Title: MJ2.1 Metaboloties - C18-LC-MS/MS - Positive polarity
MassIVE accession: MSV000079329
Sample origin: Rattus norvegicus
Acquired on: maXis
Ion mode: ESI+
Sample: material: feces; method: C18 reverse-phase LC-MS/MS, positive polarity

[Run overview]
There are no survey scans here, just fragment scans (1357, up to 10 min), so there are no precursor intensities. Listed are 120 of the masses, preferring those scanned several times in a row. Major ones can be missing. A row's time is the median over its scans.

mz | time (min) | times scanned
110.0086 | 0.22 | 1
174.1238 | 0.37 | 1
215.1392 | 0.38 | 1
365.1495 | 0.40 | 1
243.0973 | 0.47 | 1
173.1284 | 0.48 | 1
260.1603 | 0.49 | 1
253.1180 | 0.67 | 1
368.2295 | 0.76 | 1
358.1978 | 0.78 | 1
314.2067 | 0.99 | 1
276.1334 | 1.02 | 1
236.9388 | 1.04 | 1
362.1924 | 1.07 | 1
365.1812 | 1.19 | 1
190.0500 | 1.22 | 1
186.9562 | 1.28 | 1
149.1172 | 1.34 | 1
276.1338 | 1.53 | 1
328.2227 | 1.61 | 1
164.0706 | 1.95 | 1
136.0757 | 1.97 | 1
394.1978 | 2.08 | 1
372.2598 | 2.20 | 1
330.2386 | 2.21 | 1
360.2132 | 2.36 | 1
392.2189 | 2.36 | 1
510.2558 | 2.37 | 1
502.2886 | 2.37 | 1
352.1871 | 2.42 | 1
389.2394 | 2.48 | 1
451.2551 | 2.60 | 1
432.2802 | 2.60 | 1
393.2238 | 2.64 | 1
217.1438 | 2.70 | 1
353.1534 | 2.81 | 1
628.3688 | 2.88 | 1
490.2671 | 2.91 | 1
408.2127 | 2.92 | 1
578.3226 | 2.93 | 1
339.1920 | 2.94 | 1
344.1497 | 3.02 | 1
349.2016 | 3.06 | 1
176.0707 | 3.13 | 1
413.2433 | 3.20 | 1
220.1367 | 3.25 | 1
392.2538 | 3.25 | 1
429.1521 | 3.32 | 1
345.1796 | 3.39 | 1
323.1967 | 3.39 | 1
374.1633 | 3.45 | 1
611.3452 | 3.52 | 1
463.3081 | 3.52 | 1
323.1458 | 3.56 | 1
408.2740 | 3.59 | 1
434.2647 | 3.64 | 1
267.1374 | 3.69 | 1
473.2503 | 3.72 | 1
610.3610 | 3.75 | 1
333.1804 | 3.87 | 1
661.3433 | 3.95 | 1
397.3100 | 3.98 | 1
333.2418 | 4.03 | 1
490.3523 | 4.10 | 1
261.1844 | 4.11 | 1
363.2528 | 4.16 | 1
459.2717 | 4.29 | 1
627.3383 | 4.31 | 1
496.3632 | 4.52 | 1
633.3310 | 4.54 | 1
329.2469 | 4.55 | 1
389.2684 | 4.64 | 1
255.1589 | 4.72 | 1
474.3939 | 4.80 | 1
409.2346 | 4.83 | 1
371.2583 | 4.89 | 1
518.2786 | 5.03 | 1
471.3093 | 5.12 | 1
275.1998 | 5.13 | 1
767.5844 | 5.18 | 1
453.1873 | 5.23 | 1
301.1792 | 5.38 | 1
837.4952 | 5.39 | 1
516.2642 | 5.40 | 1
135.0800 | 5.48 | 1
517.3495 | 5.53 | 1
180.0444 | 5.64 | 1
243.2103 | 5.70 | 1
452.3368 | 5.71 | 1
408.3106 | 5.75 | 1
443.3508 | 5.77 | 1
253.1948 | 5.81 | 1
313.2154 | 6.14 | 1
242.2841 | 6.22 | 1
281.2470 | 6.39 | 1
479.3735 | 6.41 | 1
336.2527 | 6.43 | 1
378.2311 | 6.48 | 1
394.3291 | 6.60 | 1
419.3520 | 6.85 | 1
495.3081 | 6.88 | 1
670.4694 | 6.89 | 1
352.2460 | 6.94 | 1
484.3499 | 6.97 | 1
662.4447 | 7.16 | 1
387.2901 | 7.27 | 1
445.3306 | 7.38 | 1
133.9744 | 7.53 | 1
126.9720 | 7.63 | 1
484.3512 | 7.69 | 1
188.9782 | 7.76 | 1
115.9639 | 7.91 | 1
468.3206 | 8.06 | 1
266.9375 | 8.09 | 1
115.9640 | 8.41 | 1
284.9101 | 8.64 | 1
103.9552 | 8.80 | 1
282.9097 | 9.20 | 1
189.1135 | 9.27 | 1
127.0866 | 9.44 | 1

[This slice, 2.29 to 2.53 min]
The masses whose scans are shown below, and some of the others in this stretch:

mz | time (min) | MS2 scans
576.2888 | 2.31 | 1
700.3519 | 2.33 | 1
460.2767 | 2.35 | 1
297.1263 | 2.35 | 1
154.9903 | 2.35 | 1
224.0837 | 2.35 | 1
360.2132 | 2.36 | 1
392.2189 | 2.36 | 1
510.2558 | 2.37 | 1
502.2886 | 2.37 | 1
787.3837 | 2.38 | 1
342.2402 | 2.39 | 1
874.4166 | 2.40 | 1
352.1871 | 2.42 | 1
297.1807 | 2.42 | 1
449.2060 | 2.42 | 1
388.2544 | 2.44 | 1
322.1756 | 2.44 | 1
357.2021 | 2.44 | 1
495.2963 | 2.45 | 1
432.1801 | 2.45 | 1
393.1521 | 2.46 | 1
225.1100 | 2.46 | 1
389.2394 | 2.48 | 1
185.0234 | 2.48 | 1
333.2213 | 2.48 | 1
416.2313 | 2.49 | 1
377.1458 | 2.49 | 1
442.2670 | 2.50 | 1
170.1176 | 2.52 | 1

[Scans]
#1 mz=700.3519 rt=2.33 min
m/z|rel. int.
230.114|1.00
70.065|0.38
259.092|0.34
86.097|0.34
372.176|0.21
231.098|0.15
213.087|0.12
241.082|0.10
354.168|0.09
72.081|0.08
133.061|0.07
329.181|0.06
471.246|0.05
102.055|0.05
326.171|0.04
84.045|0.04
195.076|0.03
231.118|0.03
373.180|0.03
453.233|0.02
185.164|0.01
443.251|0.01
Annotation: [M+H]+ of C30H49N7O12; a weak lead is CCC(C)C(NC(=O)C(CCC(=O)O)NC(=O)C(N)CCC(=O)O)C(=O)NC(C(=O)N1CCCC1C(=O)NC(CC(N)=O)C(=O)O)C(C)C or something close to it. Likely class: Carboxylic acids and derivatives.
Peaks:
70.065: C4H8N+
72.081: C4H10N+
86.097: C5H12N+
102.055: C4H8NO2+
133.061: C4H9N2O3+
213.087: C9H13N2O4+
230.114: C9H16N3O4+
231.098: C9H15N2O5+
241.082: C10H13N2O5+
259.092: C10H15N2O6+

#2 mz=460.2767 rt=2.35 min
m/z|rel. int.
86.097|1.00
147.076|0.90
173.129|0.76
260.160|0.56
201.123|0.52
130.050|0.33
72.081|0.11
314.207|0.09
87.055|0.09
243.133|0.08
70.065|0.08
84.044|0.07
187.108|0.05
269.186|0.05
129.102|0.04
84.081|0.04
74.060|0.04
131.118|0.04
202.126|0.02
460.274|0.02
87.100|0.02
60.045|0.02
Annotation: Likely formula C20H37N5O7 ([M+H]+, ion C20H38N5O7+).
Peaks:
70.065: C4H8N+
72.081: C4H10N+
84.044: C4H6NO+
84.081: C5H10N+
86.097: C5H12N+
87.055: C3H7N2O+
129.102: C6H13N2O+
130.050: C5H8NO3+
147.076: C5H11N2O3+
173.129: C8H17N2O2+
187.108: C8H15N2O3+
201.123: C9H17N2O3+
243.133: C11H19N2O4+
260.160: C11H22N3O4+
269.186: C14H25N2O3+ loss of C6H13N3O4
314.207: C15H28N3O4+ loss of C5H10N2O3
460.274: precursor

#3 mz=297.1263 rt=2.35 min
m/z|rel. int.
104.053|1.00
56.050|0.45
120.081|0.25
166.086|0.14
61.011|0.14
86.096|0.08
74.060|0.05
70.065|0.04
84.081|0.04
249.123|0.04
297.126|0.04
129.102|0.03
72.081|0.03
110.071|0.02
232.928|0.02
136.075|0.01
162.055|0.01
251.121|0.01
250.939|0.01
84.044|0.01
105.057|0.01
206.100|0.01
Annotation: Neutral formula C14H20N2O3S ([M+H]+); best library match H-Met-Phe-OH, SMILES CSCCC(N)C(=O)NC(Cc1ccccc1)C(=O)O.
Peaks:
56.050: C3H6N+
61.011: C2H5S+
70.065: C4H8N+
72.081: C4H10N+
74.060: C3H8NO+
84.044: C4H6NO+
84.081: C5H10N+
86.096: C5H12N+
104.053: C4H10NS+ from *C(N)CCSC
120.081: C8H10N+ phenylalanine immonium
166.086: C9H12NO2+ from *NC(Cc1ccccc1)C(=O)O
206.100: C12H16NS+ loss of C2H5NO3
249.123: C13H17N2O3+ loss of CH4S
251.121: C13H19N2OS+ loss of CH2O2
297.126: precursor

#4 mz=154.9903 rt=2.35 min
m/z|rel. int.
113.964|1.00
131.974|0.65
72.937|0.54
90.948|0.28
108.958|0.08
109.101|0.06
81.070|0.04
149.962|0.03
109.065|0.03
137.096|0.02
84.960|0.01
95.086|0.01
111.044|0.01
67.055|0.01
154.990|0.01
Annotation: Likely inorganic or metal-containing ion.

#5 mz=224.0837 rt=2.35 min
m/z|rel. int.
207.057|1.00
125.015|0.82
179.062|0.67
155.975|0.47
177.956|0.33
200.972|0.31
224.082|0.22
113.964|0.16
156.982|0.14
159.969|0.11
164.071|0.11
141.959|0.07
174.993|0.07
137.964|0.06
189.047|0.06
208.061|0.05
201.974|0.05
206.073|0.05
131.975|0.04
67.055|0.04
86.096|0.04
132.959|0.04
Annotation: Composition C12H15ClNO+; not identified further. Likely class: Benzene and substituted derivatives.
Peaks:
67.055: C5H7+ loss of C7H8ClNO
86.096: C5H12N+ loss of C7H3ClO
125.015: C7H6Cl+ loss of C5H9NO
179.062: C11H12Cl+ loss of CH3NO
189.047: C12H10Cl+ loss of H2O + NH3
206.073: C12H13ClN+ loss of H2O
207.057: C12H12ClO+ loss of NH3
224.082: precursor

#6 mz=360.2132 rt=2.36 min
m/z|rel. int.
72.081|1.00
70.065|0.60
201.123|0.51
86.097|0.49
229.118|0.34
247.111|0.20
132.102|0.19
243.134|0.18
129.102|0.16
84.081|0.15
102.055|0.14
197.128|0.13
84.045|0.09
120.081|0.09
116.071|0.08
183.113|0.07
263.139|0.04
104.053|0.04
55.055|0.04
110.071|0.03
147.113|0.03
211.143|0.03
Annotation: Likely formula C16H29N3O6 ([M+H]+, ion C16H30N3O6+).
Peaks:
70.065: C4H8N+
72.081: C4H10N+
84.045: C4H6NO+
84.081: C5H10N+
86.097: C5H12N+
102.055: C4H8NO2+
116.071: C5H10NO2+
120.081: C8H10N+
129.102: C6H13N2O+
132.102: C6H14NO2+
183.113: C9H15N2O2+ loss of C7H15NO4
197.128: C10H17N2O2+ loss of C6H13NO4
201.123: C9H17N2O3+ loss of C7H13NO3
229.118: C10H17N2O4+ loss of C6H13NO2
243.134: C11H19N2O4+ loss of C5H11NO2
263.139: C14H19N2O3+
Ranked candidates for C16H29N3O6 [M+H]+:
Val-Glu-Ile, CCC(C)C(NC(=O)C(CCC(=O)O)NC(=O)C(N)C(C)C)C(=O)O, p=0.07
Glu-Val-Ile, CCC(C)C(NC(=O)C(NC(=O)C(N)CCC(=O)O)C(C)C)C(=O)O, p=0.03
none of these, p=0.90

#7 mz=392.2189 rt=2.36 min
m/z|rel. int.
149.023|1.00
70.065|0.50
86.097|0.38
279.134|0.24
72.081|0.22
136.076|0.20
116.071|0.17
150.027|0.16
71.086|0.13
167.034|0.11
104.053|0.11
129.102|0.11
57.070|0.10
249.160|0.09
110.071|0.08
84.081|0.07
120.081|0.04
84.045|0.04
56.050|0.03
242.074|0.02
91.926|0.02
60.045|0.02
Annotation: [M+H]+ of C20H29N3O5; a weak lead is Tyr-Leu-Pro, CC(C)CC(NC(=O)C(N)Cc1ccc(O)cc1)C(=O)N1CCCC1C(=O)O or something close to it. Likely class: Carboxylic acids and derivatives.
Peaks:
57.070: C4H9+
70.065: C4H8N+
71.086: C5H11+
72.081: C4H10N+
84.081: C5H10N+
86.097: C5H12N+
110.071: C5H8N3+
116.071: C5H10NO2+
120.081: C8H10N+
129.102: C6H13N2O+
136.076: C8H10NO+
149.023: C8H5O3+
167.034: C8H7O4+
249.160: C14H21N2O2+ loss of C6H9NO3
279.134: C14H19N2O4+ loss of C6H11NO

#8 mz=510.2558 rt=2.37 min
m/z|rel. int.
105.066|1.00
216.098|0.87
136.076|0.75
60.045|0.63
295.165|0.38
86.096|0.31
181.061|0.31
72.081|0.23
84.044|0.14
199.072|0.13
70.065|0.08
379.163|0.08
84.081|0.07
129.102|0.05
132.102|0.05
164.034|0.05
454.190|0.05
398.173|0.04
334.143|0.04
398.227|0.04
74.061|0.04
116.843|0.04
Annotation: Low-mass fragments fit 136.076 C8H10NO+, 105.066 C3H9N2O2+, 86.096 C5H12N+, 84.081 C5H10N+, 84.044 C4H6NO+, 72.081 C4H10N+, 70.065 C4H8N+, 60.045 C2H6NO+. Often a marker: 136.076 (tyrosine immonium), 86.096 (leucine or isoleucine immonium); isomers are possible.

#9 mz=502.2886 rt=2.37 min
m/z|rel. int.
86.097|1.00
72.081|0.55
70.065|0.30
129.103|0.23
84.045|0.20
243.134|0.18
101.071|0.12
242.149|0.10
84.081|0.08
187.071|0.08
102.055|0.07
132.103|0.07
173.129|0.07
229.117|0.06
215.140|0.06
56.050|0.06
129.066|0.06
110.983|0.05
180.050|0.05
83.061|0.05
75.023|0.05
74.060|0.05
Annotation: Tentative composition C22H40N5O8+. This ion alone may not settle the call.
Peaks:
56.050: C3H6N+
70.065: C4H8N+
72.081: C4H10N+
74.060: C3H8NO+
83.061: C4H7N2+
84.045: C4H6NO+
84.081: C5H10N+
86.097: C5H12N+
101.071: C4H9N2O+
102.055: C4H8NO2+
129.066: C5H9N2O2+
129.103: C6H13N2O+
173.129: C8H17N2O2+
180.050: C5H10NO6+
187.071: C7H11N2O4+
215.140: C10H19N2O3+
242.149: C11H20N3O3+
243.134: C11H19N2O4+

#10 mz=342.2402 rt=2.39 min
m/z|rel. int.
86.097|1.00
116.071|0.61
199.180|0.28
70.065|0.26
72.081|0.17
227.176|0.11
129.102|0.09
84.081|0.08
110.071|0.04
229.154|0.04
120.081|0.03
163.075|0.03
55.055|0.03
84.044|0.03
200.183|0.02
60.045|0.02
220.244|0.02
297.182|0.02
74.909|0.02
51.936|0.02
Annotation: [M+H]+ of C17H31N3O4; a weak lead is Ile-Ile-Pro, CCC(C)C(N)C(=O)NC(C(=O)N1CCCC1C(=O)O)C(C)CC or something close to it.
Peaks:
70.065: C4H8N+
72.081: C4H10N+
84.081: C5H10N+
86.097: C5H12N+
110.071: C5H8N3+
116.071: C5H10NO2+
129.102: C6H13N2O+
199.180: C11H23N2O+ loss of C6H9NO3
227.176: C12H23N2O2+ loss of C5H9NO2
Ranked candidates for C17H31N3O4 [M+H]+:
Ile-Ile-Pro, CCC(C)C(N)C(=O)NC(C(=O)N1CCCC1C(=O)O)C(C)CC, p=0.25
Ile-Leu-Pro, CCC(C)C(N)C(=O)NC(CC(C)C)C(=O)N1CCCC1C(=O)O, p=0.08
Leu-Ile-Pro, CCC(C)C(NC(=O)C(N)CC(C)C)C(=O)N1CCCC1C(=O)O, p=0.05
Leu-Leu-Pro, CC(C)CC(N)C(=O)NC(CC(C)C)C(=O)N1CCCC1C(=O)O, p=0.05
none of these, p=0.57

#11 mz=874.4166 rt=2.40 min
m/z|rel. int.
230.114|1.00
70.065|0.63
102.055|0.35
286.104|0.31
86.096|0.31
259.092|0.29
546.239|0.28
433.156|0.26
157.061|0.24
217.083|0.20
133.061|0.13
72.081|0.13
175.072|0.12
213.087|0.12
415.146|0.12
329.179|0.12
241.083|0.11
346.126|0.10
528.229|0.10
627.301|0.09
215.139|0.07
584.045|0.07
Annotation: Likely formula C36H59N9O16 ([M+H]+, ion C36H60N9O16+). Likely class: Carboxylic acids and derivatives.
Peaks:
70.065: C4H8N+
72.081: C4H10N+
86.096: C5H12N+
102.055: C4H8NO2+
133.061: C4H9N2O3+
157.061: C6H9N2O3+
175.072: C6H11N2O4+
213.087: C9H13N2O4+
215.139: C10H19N2O3+
230.114: C9H16N3O4+
241.083: C11H9N6O+
259.092: C10H15N2O6+
329.179: C9H25N6O7+

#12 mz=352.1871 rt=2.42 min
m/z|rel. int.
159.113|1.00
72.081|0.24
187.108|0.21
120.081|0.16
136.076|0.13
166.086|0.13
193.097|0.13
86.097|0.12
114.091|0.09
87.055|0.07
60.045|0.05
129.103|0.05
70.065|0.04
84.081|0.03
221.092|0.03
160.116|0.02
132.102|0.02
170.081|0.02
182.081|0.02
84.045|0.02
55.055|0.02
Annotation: [M+H]+ of C17H25N3O5; a weak lead is Val-Ser-Phe, CC(C)C(N)C(=O)NC(CO)C(=O)NC(Cc1ccccc1)C(=O)O or something close to it. Likely class: Polypeptides.
Peaks:
60.045: C2H6NO+
70.065: C4H8N+
72.081: C4H10N+
86.097: C5H12N+
87.055: C3H7N2O+
114.091: C6H12NO+
120.081: C8H10N+
129.103: C6H13N2O+
136.076: C8H10NO+
159.113: C7H15N2O2+ loss of C10H11NO3
166.086: C9H12NO2+ loss of C8H14N2O3
187.108: C8H15N2O3+ loss of C9H11NO2
193.097: C10H13N2O2+ loss of C7H13NO3

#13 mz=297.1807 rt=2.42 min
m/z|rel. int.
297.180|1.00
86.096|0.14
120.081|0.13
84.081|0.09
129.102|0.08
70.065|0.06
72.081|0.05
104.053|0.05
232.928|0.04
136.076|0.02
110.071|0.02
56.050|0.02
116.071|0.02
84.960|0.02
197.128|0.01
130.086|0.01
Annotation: Tentative composition C15H25N2O4+.
Peaks:
56.050: C3H6N+
70.065: C4H8N+
72.081: C4H10N+
84.081: C5H10N+
86.096: C5H12N+
116.071: C5H10NO2+ loss of C10H15NO2
120.081: C8H10N+ loss of C7H15NO4
129.102: C6H13N2O+ loss of C9H12O3
130.086: C6H12NO2+ loss of C9H13NO2
136.076: C8H10NO+ loss of C7H15NO3
197.128: C10H17N2O2+ loss of C5H8O2
297.180: precursor

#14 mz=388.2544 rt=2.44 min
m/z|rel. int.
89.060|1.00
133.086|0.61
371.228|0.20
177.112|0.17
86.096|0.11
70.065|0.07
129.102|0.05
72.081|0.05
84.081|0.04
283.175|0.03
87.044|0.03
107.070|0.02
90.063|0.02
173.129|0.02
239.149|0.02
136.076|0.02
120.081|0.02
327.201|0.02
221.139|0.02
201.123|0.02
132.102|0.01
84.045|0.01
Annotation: [M+NH4]+ of C16H34O9, probably Octaethylene glycol, OCCOCCOCCOCCOCCOCCOCCOCCO. Likely class: Organooxygen compounds.
Peaks:
89.060: C4H9O2+ from *CCOCCO
133.086: C6H13O3+ from *CCOCCOCCO
177.112: C8H17O4+ from *CCOCCOCCOCCO
371.228: C16H35O9+ loss of NH3
Ranked candidates for C16H34O9 [M+NH4]+:
Octaethylene glycol, OCCOCCOCCOCCOCCOCCOCCOCCO, p=0.90
none of these, p=0.10

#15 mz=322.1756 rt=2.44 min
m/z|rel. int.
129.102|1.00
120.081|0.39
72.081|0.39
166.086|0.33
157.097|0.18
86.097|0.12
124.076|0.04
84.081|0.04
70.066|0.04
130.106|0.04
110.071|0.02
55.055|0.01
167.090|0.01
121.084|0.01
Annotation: [M+H]+ of C16H23N3O4; a weak lead is Val-Gly-Phe, CC(C)C(N)C(=O)NCC(=O)NC(Cc1ccccc1)C(=O)O or something close to it. Likely class: Polypeptides.
Peaks:
72.081: C4H10N+
84.081: C5H10N+
86.097: C5H12N+
120.081: C8H10N+
124.076: C7H10NO+ loss of C9H14N2O3
129.102: C6H13N2O+ loss of C10H11NO3
157.097: C7H13N2O2+ loss of C9H11NO2
166.086: C9H12NO2+ loss of C7H12N2O2

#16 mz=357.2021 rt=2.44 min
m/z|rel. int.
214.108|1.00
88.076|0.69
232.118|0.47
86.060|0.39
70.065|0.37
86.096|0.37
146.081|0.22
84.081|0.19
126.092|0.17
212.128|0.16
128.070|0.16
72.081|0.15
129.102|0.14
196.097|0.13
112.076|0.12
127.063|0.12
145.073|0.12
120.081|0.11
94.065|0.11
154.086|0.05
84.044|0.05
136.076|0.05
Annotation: Tentative composition C17H29N2O6+. This ion alone may not settle the call.
Peaks:
70.065: C4H8N+
72.081: C4H10N+
84.044: C4H6NO+
84.081: C5H10N+
86.060: C4H8NO+
86.096: C5H12N+
88.076: C4H10NO+
94.065: C6H8N+
112.076: C6H10NO+
120.081: C8H10N+
126.092: C7H12NO+
128.070: C6H10NO2+
129.102: C6H13N2O+
136.076: C8H10NO+
146.081: C6H12NO3+
154.086: C8H12NO2+
196.097: C10H14NO3+ loss of C7H15NO3
212.128: C11H18NO3+ loss of C6H11NO3
214.108: C10H16NO4+ loss of C7H13NO2
232.118: C10H18NO5+ loss of C7H11NO

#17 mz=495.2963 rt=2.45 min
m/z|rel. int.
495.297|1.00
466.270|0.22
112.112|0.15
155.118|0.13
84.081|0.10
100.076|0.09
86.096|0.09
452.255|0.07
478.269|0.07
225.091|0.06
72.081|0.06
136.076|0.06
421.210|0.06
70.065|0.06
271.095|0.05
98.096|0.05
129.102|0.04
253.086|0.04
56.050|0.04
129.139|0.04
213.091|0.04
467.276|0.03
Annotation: Likely formula C28H38N4O4 ([M+H]+, ion C28H39N4O4+). Likely class: Macrolactams.
Peaks:
56.050: C3H6N+
70.065: C4H8N+
72.081: C4H10N+
84.081: C5H10N+
86.096: C5H12N+
98.096: C6H12N+
100.076: C5H10NO+
112.112: C7H14N+
129.102: C6H13N2O+
129.139: C7H17N2+
136.076: C8H10NO+
155.118: C8H15N2O+
213.091: C14H13O2+
225.091: C15H13O2+
253.086: C16H13O3+
271.095: C14H13N3O3+•
421.210: C25H29N2O4+ loss of C3H10N2
452.255: C26H34N3O4+ loss of C2H5N
466.270: C27H36N3O4+ loss of CH3N
478.269: C28H36N3O4+ loss of NH3
495.297: precursor
Ranked candidates for C28H38N4O4 [M+H]+:
O=C1CC2NCCCNCCCCN(CCCN1)C(=O)CCc1ccc(O)c(c1)Oc1ccc2cc1 (in silico), p=0.17
O=C1CC2NCCCNCCCCN(CCCN1)C(=O)C(Cc1ccc(O)cc1)c1cc2ccc1O (in silico), p=0.03
none of these, p=0.80

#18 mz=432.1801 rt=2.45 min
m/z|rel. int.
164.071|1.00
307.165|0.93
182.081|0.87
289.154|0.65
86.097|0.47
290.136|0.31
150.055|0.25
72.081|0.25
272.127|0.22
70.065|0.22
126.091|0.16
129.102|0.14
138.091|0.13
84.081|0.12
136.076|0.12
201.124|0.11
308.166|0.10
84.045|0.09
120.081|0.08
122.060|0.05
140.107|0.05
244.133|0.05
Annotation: Tentative composition C18H30N3O7S+. This ion alone may not settle the call.
Peaks:
70.065: C4H8N+
72.081: C4H10N+
84.045: C4H6NO+
84.081: C5H10N+
86.097: C5H12N+
120.081: C8H10N+
122.060: C7H8NO+
126.091: C7H12NO+
129.102: C6H13N2O+
136.076: C8H10NO+
138.091: C8H12NO+
140.107: C8H14NO+
150.055: C8H8NO2+
164.071: C9H10NO2+
182.081: C9H12NO3+
201.124: C9H17N2O3+
244.133: C15H18NO2+
289.154: C16H21N2O3+
307.165: C16H23N2O4+ loss of C2H7NO3S

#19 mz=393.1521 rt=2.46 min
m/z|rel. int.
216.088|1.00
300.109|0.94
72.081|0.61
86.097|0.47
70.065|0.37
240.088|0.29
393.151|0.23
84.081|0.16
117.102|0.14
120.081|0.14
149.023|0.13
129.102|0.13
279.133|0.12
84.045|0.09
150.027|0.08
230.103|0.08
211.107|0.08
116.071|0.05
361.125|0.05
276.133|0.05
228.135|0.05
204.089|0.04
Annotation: Tentatively COC(=O)NC(C(=O)OC)C(O)Cc1c(C)nc2n(C)c3nc[nH]c3c(=O)n12 (C16H20N6O6, [M+H]+).
Peaks:
70.065: C4H8N+
72.081: C4H10N+
84.045: C4H6NO+
84.081: C5H10N+
86.097: C5H12N+
116.071: C5H10NO2+
117.102: C5H13N2O+
120.081: C8H10N+
129.102: C6H13N2O+
149.023: C8H5O3+
211.107: C10H15N2O3+ loss of C6H6N4O3
216.088: C10H10N5O+ loss of C6H11NO5
228.135: C10H18N3O3+ loss of C6H3N3O3
276.133: C14H18N3O3+ loss of C2H3N3O3
279.133: C14H19N2O4+ loss of C2H2N4O2
300.109: C14H14N5O3+ loss of C2H7NO3
361.125: C15H17N6O5+ loss of CH4O
393.151: precursor
Ranked candidates for C16H20N6O6 [M+H]+:
COC(=O)NC(C(=O)OC)C(O)Cc1c(C)nc2n(C)c3nc[nH]c3c(=O)n12, p=0.52
none of these, p=0.48

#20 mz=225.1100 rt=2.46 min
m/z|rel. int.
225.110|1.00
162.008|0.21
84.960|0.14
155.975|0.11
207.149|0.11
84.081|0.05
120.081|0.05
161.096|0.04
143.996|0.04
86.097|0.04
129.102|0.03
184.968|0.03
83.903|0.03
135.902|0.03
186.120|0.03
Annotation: Low-mass fragments fit 120.081 C8H10N+, 86.097 C5H12N+, 84.081 C5H10N+. Often a marker: 120.081 (phenylalanine immonium), 86.097 (leucine or isoleucine immonium), 84.081 (lysine or pipecolate immonium); isomers are possible.

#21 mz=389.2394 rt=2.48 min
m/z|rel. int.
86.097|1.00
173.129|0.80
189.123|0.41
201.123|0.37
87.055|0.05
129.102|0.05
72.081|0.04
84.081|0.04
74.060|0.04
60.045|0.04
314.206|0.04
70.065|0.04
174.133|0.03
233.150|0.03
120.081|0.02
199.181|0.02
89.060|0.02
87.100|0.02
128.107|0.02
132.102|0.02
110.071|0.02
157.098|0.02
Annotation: Likely formula C17H32N4O6 ([M+H]+, ion C17H33N4O6+).
Peaks:
72.081: C4H10N+
86.097: C5H12N+
87.055: C3H7N2O+
129.102: C6H13N2O+
173.129: C8H17N2O2+
189.123: C8H17N2O3+
201.123: C9H17N2O3+ loss of C8H16N2O3
Ranked candidates for C17H32N4O6 [M+H]+:
CC(C)CC(NC(=O)C(N)CO)C(=O)NC(CC(C)C)C(=O)NCC(=O)O (in silico), p=0.12
CCC(C)C(NC(=O)C(N)CO)C(=O)NC(CC(C)C)C(=O)NCC(=O)O (in silico), p=0.03
none of these, p=0.85

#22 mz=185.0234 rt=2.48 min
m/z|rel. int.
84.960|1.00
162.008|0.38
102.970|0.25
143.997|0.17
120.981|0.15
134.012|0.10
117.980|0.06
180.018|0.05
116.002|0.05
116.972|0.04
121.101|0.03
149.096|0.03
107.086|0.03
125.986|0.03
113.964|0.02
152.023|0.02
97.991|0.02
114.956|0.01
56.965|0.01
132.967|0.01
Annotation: Probably not a sample metabolite as such: calcium adduct ion, CaC5H9N2O3+.

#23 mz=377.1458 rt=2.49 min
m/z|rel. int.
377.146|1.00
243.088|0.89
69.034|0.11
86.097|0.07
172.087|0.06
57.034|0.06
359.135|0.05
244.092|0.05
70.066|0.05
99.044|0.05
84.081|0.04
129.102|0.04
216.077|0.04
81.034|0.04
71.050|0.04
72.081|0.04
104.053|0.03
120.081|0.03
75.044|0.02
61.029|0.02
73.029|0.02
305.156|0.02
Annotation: C17H20N4O6, seen as [M+H]+. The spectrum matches Riboflavin, c12cc(C)c(C)cc1nc1c(O)nc(=O)nc-1n2CC(O)C(O)C(O)CO (MSI level 2).
Peaks:
57.034: C3H5O+
61.029: C2H5O2+
69.034: C4H5O+
71.050: C4H7O+
73.029: C3H5O2+
75.044: C3H7O2+
81.034: C5H5O+
99.044: C5H7O2+
172.087: C10H10N3+
216.077: C11H10N3O2+ loss of C6H11NO4
359.135: C17H19N4O5+ loss of H2O
377.146: precursor

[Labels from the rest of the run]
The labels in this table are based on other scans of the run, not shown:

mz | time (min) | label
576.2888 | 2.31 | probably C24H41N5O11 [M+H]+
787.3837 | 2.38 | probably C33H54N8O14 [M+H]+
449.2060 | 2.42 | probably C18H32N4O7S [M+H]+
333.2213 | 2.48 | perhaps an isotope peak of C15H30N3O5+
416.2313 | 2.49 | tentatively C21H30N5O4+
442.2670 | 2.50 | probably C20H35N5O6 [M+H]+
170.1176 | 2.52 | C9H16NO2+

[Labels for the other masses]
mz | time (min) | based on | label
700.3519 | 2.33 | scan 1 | tentatively CCC(C)C(NC(=O)C(CCC(=O)O)NC(=O)C(N)CCC(=O)O)C(=O)NC(C(=O)N1CCCC1C(=O)NC(CC(N)=O)C(=O)O)C(C)C or an isomer, C30H49N7O12 [M+H]+
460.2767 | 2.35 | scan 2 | probably C20H37N5O7 [M+H]+
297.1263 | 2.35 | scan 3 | putatively H-Met-Phe-OH, C14H20N2O3S [M+H]+
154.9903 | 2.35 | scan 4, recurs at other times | probably an inorganic or metal-containing ion (perhaps background, or a peak's tail)
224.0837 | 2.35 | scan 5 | C12H15ClNO+
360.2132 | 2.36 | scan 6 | probably C16H29N3O6 [M+H]+
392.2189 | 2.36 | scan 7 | tentatively Tyr-Leu-Pro or an isomer, C20H29N3O5 [M+H]+
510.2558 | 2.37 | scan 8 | unlabelled
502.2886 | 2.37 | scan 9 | tentatively C22H40N5O8+
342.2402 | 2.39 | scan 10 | tentatively Ile-Ile-Pro or an isomer, C17H31N3O4 [M+H]+
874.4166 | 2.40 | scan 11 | probably C36H59N9O16 [M+H]+
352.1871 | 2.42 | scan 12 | tentatively Val-Ser-Phe or an isomer, C17H25N3O5 [M+H]+
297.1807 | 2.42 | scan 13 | tentatively C15H25N2O4+
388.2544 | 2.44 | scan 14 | likely Octaethylene glycol, C16H34O9 [M+NH4]+, usually a lab contaminant
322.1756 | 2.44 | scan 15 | tentatively Val-Gly-Phe or an isomer, C16H23N3O4 [M+H]+
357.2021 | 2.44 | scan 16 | tentatively C17H29N2O6+
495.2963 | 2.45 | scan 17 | probably C28H38N4O4 [M+H]+
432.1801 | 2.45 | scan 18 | tentatively C18H30N3O7S+
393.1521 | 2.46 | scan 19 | tentatively COC(=O)NC(C(=O)OC)C(O)Cc1c(C)nc2n(C)c3nc[nH]c3c(=O)n12, C16H20N6O6 [M+H]+
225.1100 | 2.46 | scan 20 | unlabelled
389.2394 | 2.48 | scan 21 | probably C17H32N4O6 [M+H]+
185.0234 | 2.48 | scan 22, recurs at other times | probably a calcium adduct ion (perhaps background, or a peak's tail)
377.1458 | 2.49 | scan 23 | putatively Riboflavin, C17H20N4O6 [M+H]+